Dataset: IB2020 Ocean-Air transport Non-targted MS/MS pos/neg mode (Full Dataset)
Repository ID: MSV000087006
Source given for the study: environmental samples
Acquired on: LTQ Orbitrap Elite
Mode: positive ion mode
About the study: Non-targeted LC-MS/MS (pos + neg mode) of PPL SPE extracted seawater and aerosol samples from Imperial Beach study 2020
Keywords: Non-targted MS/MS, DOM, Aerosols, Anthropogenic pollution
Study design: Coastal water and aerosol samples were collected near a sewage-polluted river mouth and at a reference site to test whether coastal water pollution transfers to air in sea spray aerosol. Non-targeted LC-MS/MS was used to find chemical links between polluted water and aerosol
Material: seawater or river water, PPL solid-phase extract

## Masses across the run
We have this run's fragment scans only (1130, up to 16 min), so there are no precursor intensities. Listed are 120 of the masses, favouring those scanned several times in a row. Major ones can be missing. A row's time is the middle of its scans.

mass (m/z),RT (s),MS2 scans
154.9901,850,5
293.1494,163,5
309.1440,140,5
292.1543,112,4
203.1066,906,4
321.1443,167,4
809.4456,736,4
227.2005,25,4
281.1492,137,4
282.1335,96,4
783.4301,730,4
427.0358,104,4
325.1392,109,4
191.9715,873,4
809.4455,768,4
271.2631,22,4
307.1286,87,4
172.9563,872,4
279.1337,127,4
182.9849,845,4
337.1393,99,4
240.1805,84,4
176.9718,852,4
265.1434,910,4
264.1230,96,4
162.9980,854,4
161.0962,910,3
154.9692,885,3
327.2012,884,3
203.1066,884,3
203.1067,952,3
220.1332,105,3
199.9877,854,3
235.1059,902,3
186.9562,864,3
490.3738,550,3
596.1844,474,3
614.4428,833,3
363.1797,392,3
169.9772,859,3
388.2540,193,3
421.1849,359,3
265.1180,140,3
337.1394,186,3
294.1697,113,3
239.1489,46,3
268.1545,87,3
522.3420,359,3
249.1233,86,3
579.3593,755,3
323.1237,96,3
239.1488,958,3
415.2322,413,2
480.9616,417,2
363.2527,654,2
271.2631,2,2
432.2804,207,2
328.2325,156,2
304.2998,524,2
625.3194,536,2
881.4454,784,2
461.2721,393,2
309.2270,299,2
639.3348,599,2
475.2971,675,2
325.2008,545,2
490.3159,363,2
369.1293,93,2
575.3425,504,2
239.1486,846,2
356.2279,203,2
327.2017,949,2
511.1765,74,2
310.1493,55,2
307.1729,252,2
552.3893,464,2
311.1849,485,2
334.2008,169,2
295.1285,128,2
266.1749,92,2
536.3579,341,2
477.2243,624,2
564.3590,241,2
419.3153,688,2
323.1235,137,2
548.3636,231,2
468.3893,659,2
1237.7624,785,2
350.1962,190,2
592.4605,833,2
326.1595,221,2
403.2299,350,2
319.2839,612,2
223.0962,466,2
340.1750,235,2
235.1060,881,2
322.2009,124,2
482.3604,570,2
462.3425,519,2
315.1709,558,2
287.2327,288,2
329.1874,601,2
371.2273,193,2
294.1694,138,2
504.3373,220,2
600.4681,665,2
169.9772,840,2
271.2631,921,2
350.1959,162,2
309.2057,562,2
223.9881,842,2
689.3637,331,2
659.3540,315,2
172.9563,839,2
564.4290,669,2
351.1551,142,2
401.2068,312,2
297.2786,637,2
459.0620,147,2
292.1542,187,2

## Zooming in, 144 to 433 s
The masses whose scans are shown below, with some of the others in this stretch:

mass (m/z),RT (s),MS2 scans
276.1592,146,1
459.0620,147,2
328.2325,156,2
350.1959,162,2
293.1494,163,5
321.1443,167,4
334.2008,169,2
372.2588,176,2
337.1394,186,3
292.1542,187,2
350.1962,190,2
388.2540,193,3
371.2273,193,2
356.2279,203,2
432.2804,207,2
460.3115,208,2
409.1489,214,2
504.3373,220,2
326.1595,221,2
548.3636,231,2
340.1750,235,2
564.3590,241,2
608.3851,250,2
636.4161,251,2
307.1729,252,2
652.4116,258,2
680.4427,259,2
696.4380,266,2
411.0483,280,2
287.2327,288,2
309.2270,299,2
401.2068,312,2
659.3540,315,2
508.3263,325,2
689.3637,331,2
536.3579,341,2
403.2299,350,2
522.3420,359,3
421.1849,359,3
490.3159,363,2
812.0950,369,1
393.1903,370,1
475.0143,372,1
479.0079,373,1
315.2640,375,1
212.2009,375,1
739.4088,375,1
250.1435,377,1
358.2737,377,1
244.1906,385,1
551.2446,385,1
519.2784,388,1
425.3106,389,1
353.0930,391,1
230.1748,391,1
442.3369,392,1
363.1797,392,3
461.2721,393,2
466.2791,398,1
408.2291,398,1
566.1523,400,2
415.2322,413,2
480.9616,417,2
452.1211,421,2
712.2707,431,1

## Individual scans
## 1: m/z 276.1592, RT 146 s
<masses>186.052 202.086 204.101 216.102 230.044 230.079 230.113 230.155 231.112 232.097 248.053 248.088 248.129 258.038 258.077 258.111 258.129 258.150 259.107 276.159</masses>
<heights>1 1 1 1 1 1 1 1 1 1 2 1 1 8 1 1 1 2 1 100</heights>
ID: Tentative composition C16H22NO3+. The call may need more than this one scan.

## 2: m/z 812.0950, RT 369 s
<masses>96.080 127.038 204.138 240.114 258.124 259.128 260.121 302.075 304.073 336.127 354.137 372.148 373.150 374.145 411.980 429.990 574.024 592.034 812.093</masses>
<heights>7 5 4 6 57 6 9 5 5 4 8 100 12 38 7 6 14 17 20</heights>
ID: By mass alone: 127.038 C6H7O3+, 96.080 C6H10N+.

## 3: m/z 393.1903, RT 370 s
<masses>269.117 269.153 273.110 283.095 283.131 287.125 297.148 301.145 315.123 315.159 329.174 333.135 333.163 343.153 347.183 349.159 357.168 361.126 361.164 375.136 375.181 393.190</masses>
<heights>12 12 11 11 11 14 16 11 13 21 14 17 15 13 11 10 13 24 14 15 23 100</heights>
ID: Ion formula C21H29O7+; adduct and structure open. A better scan would help confirm this.

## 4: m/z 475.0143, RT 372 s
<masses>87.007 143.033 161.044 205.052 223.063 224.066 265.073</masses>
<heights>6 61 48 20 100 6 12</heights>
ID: Reads as metal adduct ion.

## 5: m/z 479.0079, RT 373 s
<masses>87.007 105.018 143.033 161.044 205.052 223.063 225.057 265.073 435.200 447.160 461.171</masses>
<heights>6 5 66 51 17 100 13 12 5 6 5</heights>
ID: By mass alone: 161.044 C6H9O5+, 143.033 C6H7O4+, 87.007 C3H3O3+.

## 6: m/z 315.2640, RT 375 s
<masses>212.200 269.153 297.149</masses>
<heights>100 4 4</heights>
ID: [M+H]+ of C17H34N2O3, probably 2-[3-(decanoylamino)propyl-dimethylazaniumyl]acetate, CCCCCCCCCC(=O)NCCC[N+](C)(C)CC(=O)[O-].
Ranked candidates for C17H34N2O3 [M+H]+:
- 2-[3-(decanoylamino)propyl-dimethylazaniumyl]acetate, CCCCCCCCCC(=O)NCCC[N+](C)(C)CC(=O)[O-], p=0.72
- none of these, p=0.28
Peak formulas, by exact mass:
- 212.200: C13H26NO+

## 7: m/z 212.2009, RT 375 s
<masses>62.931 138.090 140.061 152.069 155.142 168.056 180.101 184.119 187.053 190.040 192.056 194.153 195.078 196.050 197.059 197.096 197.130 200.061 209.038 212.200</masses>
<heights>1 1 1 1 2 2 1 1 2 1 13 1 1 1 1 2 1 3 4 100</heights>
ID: Tentative composition C13H26NO+. The call may need more than this one scan.

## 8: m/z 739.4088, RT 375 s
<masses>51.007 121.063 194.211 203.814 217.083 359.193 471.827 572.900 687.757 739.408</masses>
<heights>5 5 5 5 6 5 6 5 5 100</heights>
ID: Tentative composition C33H64NaO16+. A better scan would help confirm this.

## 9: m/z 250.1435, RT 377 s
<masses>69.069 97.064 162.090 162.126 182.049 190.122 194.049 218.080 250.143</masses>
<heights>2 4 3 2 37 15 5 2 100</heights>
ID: Ion formula C14H20NO3+; adduct and structure open.

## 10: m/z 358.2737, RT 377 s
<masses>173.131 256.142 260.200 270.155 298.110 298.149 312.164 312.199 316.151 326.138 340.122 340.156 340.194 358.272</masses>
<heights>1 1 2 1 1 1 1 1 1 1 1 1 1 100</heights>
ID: Tentative composition C23H36NO2+. A better scan would help confirm this.

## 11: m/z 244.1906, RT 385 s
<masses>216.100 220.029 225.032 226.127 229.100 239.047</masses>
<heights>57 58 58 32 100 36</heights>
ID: Tentative composition C13H26NO3+. A better scan would help confirm this.

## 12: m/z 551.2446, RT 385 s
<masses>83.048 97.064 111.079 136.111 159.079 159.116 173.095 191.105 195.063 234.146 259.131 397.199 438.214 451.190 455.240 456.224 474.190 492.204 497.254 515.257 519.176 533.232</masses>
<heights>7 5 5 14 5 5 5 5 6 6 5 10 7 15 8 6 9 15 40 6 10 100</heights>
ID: Neutral losses: H2O to 533.232. By mass alone: 159.116 C12H15+, 159.079 C11H11O+, 136.111 C9H14N+, 97.064 C6H9O+, 83.048 C5H7O+.

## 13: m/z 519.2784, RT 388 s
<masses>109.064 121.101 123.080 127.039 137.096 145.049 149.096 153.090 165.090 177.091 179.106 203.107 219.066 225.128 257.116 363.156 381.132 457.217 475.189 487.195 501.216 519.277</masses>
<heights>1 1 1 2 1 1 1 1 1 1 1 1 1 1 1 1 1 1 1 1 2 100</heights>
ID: Tentative composition C23H44NaO11+. Another ion of the same compound would help confirm this.
Peak formulas, by exact mass:
- 109.064: C7H9O+
- 121.101: C9H13+
- 123.080: C8H11O+
- 127.039: C6H7O3+
- 137.096: C9H13O+
- 145.049: C6H9O4+
- 149.096: C10H13O+
- 153.090: C9H13O2+
- 165.090: C10H13O2+
- 177.091: C11H13O2+
- 179.106: C11H15O2+
- 257.116: C16H17O3+
- 519.277: C23H44NaO11+ (precursor)

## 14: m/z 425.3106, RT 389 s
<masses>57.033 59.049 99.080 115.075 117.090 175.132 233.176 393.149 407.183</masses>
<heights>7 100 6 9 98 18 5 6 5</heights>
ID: Level 3: C21H44O8 | [M+H]+ | PPG (7) or isomer | CC(O)COC(C)COC(C)COC(C)COC(C)COC(C)COC(C)CO.
Peak formulas, by exact mass:
- 57.033: C3H5O+
- 59.049: C3H7O+
- 99.080: C6H11O+
- 115.075: C6H11O2+
- 117.090: C6H13O2+
- 175.132: C9H19O3+

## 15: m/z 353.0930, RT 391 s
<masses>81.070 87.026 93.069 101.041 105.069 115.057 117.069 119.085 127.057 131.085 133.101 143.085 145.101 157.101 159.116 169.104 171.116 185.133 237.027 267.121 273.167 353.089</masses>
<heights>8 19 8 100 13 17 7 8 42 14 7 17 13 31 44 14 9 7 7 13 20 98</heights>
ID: Tentative formulas, best first: C17H18N2NaO3S+ 0.14. By mass alone: 171.116 C13H15+, 157.101 C12H13+, 145.101 C11H13+, 143.085 C11H11+, 133.101 C10H13+, 131.085 C10H11+, 119.085 C9H11+, 117.069 C9H9+, 105.069 C8H9+, 93.069 C7H9+, 81.070 C6H9+.

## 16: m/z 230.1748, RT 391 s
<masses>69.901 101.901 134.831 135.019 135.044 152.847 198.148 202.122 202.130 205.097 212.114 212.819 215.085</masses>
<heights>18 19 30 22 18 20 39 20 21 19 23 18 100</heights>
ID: Ion formula C12H24NO3+; adduct and structure open. A better scan would help confirm this.

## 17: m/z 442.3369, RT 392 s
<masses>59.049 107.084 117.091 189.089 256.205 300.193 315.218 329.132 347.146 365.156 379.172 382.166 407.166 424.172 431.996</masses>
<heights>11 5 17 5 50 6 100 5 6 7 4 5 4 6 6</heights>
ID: Appears at about the same time as scan 14, and together they fit one molecule, C21H44O8, as [M+H]+ there and [M+NH4]+ here. The ion is then C21H48NO8+.

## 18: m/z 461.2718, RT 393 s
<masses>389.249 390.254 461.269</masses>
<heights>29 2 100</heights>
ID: C21H42NaO9+; most likely C21H42O9 as [M+Na]+. No structure assigned. A better scan would help confirm this.
Ranked candidates for C21H42O9 [M+Na]+:
- CCCCCCOCCOCCOCCOCCOCCOCCOCCC(=O)O, p=0.42
- CC(O)COC(C)COC(C)COC(C)COC(C)COC(C)COCCC(=O)O, p=0.06
- none of these, p=0.52
Peak formulas, by exact mass:
- 389.249: C18H38NaO7+ loss of C3H4O2
- 461.269: C21H42NaO9+ (precursor)

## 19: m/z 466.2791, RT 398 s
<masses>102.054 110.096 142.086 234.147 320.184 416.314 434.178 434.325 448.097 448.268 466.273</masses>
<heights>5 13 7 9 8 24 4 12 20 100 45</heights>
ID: Tentative composition C25H40NO7+.
Peak formulas, by exact mass:
- 102.054: C4H8NO2+
- 110.096: C7H12N+
- 142.086: C7H12NO2+
- 234.147: C14H20NO2+
- 320.184: C18H26NO4+
- 448.268: C25H38NO6+ loss of H2O
- 466.273: C25H40NO7+ (precursor)

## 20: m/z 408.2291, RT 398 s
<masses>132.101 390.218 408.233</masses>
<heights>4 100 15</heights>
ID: Tentative composition C23H35ClNO3+.
Ranked candidates for C23H34ClNO3 [M+H]+:
- CCCCCC(O)c1ccc(N2CCC(Cl)C2CC=CCCCC(=O)O)cc1, p=0.36
- Pinnarine, CC1=CCC2CCCC3(CCCC3C(C)C=CC(O)C=C(Cl)CCOC1=O)N2, p=0.11
- none of these, p=0.53
Peak formulas, by exact mass:
- 132.101: C6H14NO2+
- 390.218: C23H33ClNO2+ loss of H2O
- 408.233: C23H35ClNO3+ (precursor)

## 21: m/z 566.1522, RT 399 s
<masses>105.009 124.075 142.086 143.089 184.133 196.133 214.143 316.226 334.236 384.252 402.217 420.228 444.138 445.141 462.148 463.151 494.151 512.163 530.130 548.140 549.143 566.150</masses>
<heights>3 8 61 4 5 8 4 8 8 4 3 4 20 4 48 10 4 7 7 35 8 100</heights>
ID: Tentative formulas, best first: C28H34KNO5PS+ 0.21. Neutral losses: H2O to 548.140, 2 H2O to 530.130. By mass alone: 142.086 C7H12NO2+, 124.075 C7H10NO+.

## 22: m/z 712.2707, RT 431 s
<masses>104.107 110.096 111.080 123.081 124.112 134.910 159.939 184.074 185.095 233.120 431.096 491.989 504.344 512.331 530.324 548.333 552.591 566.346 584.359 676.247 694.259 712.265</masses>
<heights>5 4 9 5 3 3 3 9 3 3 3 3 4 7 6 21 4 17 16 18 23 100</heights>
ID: Neutral losses: 2 H2O to 676.247. By mass alone: 111.080 C7H11O+, 110.096 C7H12N+, 104.107 C5H14NO+. Often a marker: 104.107 (choline); isomers are possible.

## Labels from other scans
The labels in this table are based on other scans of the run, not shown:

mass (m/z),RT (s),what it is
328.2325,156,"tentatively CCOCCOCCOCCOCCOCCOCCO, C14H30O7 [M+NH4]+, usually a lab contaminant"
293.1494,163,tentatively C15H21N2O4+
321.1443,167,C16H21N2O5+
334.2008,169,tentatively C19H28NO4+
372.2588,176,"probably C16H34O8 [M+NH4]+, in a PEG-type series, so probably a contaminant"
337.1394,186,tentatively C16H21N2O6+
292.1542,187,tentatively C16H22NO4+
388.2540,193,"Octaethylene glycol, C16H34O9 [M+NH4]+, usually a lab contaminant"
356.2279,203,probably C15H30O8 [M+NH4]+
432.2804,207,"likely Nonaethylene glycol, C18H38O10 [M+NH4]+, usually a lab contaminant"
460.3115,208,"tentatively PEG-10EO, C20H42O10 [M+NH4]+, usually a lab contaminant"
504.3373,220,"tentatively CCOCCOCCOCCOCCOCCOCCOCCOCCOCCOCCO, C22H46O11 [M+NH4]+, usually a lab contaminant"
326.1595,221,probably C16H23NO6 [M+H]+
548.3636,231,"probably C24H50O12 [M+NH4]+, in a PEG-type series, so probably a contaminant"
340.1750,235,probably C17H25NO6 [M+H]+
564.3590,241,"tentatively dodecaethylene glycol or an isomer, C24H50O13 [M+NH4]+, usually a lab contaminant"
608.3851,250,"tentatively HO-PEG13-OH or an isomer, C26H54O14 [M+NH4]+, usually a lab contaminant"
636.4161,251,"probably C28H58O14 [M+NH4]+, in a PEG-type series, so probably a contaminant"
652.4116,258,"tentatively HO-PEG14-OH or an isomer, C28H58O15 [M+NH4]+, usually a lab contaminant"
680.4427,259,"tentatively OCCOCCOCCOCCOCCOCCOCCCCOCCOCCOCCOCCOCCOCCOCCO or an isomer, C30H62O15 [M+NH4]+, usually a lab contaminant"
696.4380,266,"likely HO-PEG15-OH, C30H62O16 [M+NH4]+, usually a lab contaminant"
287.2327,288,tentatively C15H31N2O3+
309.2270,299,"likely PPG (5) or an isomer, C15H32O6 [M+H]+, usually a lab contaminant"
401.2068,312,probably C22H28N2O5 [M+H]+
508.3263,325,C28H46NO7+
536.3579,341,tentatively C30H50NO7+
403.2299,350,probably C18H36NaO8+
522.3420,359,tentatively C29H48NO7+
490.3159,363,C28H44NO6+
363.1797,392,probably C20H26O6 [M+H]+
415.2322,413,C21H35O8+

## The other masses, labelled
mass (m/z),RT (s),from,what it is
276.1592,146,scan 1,tentatively C16H22NO3+
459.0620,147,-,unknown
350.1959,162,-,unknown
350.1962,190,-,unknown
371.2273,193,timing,"probably [M+H]+ of the molecule that gives 388.2540 (Octaethylene glycol), usually a lab contaminant"
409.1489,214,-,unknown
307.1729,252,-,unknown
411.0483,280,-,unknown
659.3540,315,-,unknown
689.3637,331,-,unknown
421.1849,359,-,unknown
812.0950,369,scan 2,unknown
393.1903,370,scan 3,probably C21H29O7+
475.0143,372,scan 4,probably a metal adduct ion
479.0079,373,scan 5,unknown
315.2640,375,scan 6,"likely 2-[3-(decanoylamino)propyl-dimethylazaniumyl]acetate, C17H34N2O3 [M+H]+, usually a lab contaminant"
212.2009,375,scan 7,tentatively C13H26NO+
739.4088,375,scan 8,tentatively C33H64NaO16+
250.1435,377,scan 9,probably C14H20NO3+
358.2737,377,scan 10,tentatively C23H36NO2+
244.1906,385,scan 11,tentatively C13H26NO3+
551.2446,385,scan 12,unknown
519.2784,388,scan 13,tentatively C23H44NaO11+
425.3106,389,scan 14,"tentatively PPG (7) or an isomer, C21H44O8 [M+H]+, usually a lab contaminant"
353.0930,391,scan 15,unknown
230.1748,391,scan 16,probably C12H24NO3+
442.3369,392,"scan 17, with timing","probably [M+NH4]+ of the molecule that gives 425.3106 (tentatively PPG (7) or an isomer), usually a lab contaminant"
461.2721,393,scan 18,probably C21H42O9 [M+Na]+
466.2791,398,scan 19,tentatively C25H40NO7+
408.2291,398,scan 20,tentatively C23H35ClNO3+
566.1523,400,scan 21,unknown
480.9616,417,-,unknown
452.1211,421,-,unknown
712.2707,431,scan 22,unknown

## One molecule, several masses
- At 193 s, 2 masses probably come from one molecule, Octaethylene glycol (C16H34O9), usually a lab contaminant: 388.2540 [M+NH4]+ and 371.2273 [M+H]+.
- At 389 s, 2 masses probably come from one molecule, tentatively PPG (7) or an isomer (C21H44O8), usually a lab contaminant: 425.3106 [M+H]+ and 442.3369 [M+NH4]+.